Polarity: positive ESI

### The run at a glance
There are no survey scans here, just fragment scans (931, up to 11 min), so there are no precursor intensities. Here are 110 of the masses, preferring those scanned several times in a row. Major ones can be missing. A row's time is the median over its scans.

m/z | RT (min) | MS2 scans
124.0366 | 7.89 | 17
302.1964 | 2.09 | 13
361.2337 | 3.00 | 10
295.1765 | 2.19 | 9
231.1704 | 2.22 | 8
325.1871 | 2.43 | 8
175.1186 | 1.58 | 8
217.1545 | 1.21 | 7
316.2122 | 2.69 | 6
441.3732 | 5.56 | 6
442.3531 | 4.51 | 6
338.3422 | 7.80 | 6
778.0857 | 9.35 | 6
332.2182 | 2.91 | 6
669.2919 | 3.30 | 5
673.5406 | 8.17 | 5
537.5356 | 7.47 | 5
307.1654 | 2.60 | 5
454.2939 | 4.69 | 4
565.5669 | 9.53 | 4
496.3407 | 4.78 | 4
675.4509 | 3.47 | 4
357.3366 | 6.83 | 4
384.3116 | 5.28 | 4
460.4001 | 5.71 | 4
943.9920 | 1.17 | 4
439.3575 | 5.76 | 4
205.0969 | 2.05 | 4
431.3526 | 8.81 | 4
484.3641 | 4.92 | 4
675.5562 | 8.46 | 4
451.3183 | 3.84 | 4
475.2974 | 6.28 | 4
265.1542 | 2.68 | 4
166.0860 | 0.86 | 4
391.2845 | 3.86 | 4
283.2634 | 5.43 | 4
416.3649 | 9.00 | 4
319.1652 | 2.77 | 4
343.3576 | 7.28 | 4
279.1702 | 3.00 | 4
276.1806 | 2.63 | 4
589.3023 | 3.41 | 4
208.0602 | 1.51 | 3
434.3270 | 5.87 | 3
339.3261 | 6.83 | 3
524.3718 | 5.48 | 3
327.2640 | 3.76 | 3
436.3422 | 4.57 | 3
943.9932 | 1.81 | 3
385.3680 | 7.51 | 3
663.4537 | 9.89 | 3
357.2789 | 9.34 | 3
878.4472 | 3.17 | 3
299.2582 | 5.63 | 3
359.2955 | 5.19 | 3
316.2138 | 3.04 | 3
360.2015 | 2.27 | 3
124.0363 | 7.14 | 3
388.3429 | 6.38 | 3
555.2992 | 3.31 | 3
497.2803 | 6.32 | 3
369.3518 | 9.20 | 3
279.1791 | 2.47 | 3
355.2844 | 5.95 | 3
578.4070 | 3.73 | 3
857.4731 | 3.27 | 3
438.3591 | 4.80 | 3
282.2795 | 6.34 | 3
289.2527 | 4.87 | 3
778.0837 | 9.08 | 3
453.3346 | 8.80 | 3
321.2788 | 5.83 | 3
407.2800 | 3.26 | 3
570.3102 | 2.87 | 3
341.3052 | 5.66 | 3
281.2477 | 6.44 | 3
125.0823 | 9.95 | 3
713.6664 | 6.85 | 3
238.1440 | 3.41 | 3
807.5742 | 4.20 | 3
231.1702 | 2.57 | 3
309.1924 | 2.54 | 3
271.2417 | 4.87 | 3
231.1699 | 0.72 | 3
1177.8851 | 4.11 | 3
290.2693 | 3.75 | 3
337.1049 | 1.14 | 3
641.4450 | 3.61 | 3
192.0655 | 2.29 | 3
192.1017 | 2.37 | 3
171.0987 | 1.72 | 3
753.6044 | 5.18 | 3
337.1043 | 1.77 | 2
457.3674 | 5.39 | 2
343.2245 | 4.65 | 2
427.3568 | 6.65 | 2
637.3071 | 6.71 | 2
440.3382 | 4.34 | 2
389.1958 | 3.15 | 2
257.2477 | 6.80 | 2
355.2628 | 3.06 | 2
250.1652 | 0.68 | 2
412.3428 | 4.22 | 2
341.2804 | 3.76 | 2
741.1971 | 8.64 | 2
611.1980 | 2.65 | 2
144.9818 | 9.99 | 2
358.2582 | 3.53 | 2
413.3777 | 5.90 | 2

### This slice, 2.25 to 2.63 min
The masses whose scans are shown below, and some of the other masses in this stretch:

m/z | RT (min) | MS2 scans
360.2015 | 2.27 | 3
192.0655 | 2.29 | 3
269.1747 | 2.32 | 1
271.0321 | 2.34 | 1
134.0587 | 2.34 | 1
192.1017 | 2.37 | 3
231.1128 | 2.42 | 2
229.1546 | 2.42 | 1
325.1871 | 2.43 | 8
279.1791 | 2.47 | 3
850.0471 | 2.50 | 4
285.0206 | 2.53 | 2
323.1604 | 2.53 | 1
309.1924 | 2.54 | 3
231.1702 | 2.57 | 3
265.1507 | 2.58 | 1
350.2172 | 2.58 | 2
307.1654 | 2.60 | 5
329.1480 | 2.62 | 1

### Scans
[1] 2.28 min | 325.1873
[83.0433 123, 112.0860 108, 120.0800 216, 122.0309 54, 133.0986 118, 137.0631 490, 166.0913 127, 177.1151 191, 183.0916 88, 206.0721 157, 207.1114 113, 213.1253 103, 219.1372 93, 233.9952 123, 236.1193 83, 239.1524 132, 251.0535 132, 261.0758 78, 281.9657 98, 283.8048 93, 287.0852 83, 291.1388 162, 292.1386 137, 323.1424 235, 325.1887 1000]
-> Small ions: 120.0800 C8H10N+, 112.0860 C5H10N3+. Possible markers: 120.0800 (phenylalanine immonium).

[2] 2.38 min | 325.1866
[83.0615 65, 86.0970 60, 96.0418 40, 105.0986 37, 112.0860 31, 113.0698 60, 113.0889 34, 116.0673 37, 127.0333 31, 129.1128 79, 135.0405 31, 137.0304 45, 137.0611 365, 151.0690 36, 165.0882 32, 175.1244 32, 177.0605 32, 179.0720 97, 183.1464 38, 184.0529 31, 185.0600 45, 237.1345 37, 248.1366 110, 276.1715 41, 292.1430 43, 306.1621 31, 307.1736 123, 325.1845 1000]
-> Small ions: 129.1128 C5H13N4+, 112.0860 C5H10N3+.

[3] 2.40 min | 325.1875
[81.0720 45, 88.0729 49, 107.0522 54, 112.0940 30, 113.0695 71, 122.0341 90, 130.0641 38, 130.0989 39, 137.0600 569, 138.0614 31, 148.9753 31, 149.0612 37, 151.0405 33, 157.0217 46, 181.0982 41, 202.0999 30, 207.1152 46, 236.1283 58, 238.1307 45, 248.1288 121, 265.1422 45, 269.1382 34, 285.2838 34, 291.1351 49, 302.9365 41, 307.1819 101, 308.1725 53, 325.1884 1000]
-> Small ions: 137.0600 C8H9O2+, 122.0341 C5H4N3O+.

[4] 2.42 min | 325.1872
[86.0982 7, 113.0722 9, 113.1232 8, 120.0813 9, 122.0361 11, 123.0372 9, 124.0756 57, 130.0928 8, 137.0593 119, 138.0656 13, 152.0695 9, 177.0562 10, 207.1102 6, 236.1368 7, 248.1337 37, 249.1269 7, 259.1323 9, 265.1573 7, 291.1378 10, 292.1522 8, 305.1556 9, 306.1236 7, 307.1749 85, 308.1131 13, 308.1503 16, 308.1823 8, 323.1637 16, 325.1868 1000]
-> Losses from the precursor: H2O to 307.1749. Tentative formulas, best first: C15H25N4O4+ 0.80. Top candidate: [M+H]+ of C15H24N4O4. Assuming C15H25N4O4+: assigned product ions: 307.1749 C15H23N4O3+, 152.0695 C8H10NO2+, 137.0593 C8H9O2+, 124.0756 C7H10NO+, 120.0813 C8H10N+.

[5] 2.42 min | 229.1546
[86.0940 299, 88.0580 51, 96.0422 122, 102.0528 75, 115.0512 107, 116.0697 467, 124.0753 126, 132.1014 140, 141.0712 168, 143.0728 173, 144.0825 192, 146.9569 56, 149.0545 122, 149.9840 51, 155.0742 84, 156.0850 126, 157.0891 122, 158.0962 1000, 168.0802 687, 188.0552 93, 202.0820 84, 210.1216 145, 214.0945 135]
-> Small ions: 132.1014 C6H14NO2+, 124.0753 C7H10NO+, 116.0697 C5H10NO2+.

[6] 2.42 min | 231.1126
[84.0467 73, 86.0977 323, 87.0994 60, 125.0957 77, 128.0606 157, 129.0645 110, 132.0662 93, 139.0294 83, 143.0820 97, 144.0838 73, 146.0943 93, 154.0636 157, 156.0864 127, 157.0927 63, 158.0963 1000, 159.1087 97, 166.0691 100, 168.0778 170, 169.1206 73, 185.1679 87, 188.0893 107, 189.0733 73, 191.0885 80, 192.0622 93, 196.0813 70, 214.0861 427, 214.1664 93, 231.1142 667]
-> Losses from the precursor: NH3 to 214.0861. Small ions: 158.0963 C11H12N+, 125.0957 C8H13O+.

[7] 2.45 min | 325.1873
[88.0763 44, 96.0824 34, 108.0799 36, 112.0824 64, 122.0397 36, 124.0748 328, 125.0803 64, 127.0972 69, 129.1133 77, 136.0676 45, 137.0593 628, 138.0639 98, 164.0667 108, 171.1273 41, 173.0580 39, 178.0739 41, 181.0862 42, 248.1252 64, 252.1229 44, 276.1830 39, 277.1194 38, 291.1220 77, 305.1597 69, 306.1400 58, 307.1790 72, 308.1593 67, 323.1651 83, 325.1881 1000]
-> Level 4: C15H24N4O4 | [M+H]+.
Assigned peaks: 88.0763: C4H10NO+ | 108.0799: C7H10N+ | 124.0748: C7H10NO+ | 127.0972: C5H11N4+ | 129.1133: C5H13N4+ | 137.0593: C8H9O2+ | 164.0667: C4H10N3O4+ | 181.0862: C10H13O3+ | 248.1252: C12H16N4O2+• | 252.1229: C13H18NO4+ (C2H7N3 lost) | 308.1593: C15H22N3O4+ (NH3 lost) | 325.1881: precursor

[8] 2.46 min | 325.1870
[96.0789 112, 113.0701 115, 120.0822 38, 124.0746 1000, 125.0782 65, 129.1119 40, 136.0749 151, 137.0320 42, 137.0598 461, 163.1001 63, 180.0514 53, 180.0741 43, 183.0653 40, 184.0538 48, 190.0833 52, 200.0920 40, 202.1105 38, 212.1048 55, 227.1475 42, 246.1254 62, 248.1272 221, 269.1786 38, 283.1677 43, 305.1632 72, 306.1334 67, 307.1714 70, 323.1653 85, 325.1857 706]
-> Small ions: 137.0598 C8H9O2+, 113.0701 C5H9N2O+. Tentative formulas, best first: C15H25N4O4+ 0.12.

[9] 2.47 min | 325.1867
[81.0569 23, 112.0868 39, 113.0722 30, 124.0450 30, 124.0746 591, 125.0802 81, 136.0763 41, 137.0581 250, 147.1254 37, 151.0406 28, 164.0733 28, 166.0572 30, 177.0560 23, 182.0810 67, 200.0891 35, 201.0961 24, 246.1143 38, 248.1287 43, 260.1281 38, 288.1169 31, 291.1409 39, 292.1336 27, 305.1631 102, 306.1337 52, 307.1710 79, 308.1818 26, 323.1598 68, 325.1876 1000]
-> Small ions: 112.0868 C5H10N3+. Tentative formulas, best first: C15H25N4O4+ 0.10.

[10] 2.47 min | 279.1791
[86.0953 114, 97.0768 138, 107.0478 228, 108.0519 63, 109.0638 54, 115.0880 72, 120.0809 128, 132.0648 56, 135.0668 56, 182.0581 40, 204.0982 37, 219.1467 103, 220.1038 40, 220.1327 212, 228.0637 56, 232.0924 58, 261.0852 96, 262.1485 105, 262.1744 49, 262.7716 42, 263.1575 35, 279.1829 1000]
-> Unknown.

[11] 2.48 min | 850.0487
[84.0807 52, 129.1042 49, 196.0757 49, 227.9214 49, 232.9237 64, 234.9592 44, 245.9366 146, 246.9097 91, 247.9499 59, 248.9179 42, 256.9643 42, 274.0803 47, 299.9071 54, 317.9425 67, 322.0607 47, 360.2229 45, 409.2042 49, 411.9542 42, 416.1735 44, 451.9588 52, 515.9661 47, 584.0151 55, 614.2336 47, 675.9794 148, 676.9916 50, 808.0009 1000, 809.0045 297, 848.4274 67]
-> Losses from the precursor: C3H6 to 808.0009. Small ions: 84.0807 C5H10N+.

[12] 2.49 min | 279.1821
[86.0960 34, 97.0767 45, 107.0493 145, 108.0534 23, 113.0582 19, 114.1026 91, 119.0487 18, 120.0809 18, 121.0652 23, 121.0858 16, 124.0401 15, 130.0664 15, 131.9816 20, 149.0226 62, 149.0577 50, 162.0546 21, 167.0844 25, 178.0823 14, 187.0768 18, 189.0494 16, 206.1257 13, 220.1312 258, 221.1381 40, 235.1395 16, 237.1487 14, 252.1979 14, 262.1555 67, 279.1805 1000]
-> Losses from the precursor: NH3 to 262.1555. Tentative formulas, best first: C14H23N4O2+ 0.77. Top candidate: [M+H]+ of C14H22N4O2. Assuming C14H23N4O2+: assigned product ions: 262.1555 C14H20N3O2+, 162.0546 C9H8NO2+, 121.0652 C8H9O+, 120.0809 C8H10N+, 119.0487 C8H7O+, 114.1026 C5H12N3+, 107.0493 C7H7O+, 97.0767 C5H9N2+, 86.0960 C5H12N+.

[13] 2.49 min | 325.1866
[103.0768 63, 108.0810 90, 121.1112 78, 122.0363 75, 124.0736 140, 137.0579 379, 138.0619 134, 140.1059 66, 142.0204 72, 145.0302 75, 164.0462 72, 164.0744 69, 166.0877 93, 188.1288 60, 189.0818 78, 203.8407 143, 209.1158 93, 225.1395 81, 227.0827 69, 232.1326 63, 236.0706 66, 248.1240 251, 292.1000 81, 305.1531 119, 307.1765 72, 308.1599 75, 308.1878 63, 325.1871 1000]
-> Losses from the precursor: NH3 to 308.1599. Small ions: 108.0810 C7H10N+.

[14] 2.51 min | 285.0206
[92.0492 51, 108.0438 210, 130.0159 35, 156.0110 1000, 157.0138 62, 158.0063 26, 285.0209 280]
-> C10H9ClN4O2S, seen as [M+H]+; assigned to Sulfachloropyridazine, Nc1ccc(S(=O)(=O)Nc2ccc(Cl)nn2)cc1. Likely class: Benzene and substituted derivatives.
Assigned peaks: 92.0492: C6H6N+ (piece *c1ccc(N)cc1) | 108.0438: C6H6NO+ | 156.0110: C6H6NO2S+ (piece *S(=O)(=O)c1ccc(N)cc1) | 285.0209: precursor
Chance of each structure for C10H9ClN4O2S [M+H]+: Sulfachloropyridazine, Nc1ccc(S(=O)(=O)Nc2ccc(Cl)nn2)cc1: 0.91 | Sulfaclozine, Nc1ccc(S(=O)(=O)Nc2cncc(Cl)n2)cc1: 0.04 | other: 0.05

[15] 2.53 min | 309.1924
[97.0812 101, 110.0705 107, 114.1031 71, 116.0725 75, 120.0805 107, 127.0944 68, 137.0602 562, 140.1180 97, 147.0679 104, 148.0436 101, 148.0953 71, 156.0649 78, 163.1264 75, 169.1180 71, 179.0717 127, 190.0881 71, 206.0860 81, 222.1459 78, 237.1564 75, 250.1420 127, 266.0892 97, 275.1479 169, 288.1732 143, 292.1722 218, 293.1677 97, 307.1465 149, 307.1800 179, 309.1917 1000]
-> Small ions: 156.0649 C7H10NO3+, 140.1180 C7H14N3+, 120.0805 C8H10N+, 110.0705 C5H8N3+. Possible markers: 120.0805 (phenylalanine immonium), 110.0705 (histidine immonium).

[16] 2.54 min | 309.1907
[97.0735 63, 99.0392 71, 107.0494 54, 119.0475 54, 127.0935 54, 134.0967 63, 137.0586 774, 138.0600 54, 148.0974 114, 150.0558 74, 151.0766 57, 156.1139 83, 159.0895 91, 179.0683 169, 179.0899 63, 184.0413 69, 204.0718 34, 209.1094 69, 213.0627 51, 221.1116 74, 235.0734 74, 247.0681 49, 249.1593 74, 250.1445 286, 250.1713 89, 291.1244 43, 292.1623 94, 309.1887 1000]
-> Losses from the precursor: NH3 to 292.1623. Small ions: 134.0967 C9H12N+, 107.0494 C7H7O+.

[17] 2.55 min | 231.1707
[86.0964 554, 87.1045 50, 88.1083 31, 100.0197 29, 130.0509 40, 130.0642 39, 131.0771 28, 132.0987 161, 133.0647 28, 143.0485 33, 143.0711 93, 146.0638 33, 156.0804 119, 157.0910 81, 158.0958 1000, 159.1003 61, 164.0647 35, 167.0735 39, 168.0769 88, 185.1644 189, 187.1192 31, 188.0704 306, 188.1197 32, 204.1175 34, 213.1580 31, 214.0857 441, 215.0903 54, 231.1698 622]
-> Ion formula C11H23N2O3+; adduct and structure open. A better scan would help confirm this. Much of the strong signal is not assigned to this ion.

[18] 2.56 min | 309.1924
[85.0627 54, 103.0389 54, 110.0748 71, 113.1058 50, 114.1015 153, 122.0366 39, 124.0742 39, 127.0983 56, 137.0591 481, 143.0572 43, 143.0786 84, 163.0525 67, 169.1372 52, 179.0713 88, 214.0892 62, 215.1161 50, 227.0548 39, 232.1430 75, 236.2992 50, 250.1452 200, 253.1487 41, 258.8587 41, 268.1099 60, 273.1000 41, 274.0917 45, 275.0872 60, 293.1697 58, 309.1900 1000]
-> Best ion formula, uncertain: C15H25N4O3+.

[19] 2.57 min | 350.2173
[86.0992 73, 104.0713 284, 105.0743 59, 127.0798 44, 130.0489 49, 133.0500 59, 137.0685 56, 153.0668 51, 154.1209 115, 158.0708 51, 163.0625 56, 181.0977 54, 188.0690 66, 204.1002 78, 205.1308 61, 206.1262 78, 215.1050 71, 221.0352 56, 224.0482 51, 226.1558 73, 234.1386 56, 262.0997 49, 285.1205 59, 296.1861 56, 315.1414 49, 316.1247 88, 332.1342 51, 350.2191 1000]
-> Small ions: 158.0708 C9H8N3+, 130.0489 C5H8NO3+.

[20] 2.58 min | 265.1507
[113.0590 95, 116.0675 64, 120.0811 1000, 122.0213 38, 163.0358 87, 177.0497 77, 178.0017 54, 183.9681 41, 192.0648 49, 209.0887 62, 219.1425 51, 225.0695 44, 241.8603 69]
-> Tentative formulas, best first: C9H21N4O5+ 0.27.

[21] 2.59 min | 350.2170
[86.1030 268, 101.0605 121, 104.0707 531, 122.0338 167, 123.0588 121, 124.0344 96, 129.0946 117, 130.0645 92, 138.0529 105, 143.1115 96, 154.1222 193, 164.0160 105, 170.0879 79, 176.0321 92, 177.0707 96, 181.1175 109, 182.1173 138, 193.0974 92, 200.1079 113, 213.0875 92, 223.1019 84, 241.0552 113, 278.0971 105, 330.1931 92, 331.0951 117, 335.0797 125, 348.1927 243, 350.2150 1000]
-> Small ions: 154.1222 C9H16NO+, 130.0645 C9H8N+, 104.0707 C4H10NO2+. Possible markers: 130.0645 (indole methylene).

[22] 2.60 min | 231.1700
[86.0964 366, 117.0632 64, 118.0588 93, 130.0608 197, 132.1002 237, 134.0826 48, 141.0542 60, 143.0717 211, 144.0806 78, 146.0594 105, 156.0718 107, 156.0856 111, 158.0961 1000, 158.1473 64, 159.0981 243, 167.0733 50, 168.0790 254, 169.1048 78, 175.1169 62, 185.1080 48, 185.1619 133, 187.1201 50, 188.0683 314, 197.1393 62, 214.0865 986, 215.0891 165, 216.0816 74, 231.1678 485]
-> Ion formula C11H23N2O3+; adduct and structure open. A better scan would help confirm this. Much of the strong signal is not assigned to this ion.

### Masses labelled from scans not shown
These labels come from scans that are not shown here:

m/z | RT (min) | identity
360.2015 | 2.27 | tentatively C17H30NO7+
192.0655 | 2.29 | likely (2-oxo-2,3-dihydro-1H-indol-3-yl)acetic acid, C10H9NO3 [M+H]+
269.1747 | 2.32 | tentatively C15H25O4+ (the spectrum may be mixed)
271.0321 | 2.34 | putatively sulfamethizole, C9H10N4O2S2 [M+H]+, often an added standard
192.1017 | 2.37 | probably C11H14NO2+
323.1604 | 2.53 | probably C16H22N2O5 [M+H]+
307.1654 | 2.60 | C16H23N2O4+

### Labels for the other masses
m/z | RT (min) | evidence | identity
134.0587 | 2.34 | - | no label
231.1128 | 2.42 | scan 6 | no label
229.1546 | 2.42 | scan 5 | no label
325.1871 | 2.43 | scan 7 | probably C15H24N4O4 [M+H]+
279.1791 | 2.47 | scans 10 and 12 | no label
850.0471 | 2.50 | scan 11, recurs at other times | no label (perhaps background, or a peak's tail)
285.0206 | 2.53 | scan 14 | Sulfachloropyridazine, C10H9ClN4O2S [M+H]+, often an added standard
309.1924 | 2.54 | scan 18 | tentatively C15H25N4O3+
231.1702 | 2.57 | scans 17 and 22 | probably C11H23N2O3+ (the spectrum may be mixed)
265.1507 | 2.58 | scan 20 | no label
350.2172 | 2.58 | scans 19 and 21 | no label
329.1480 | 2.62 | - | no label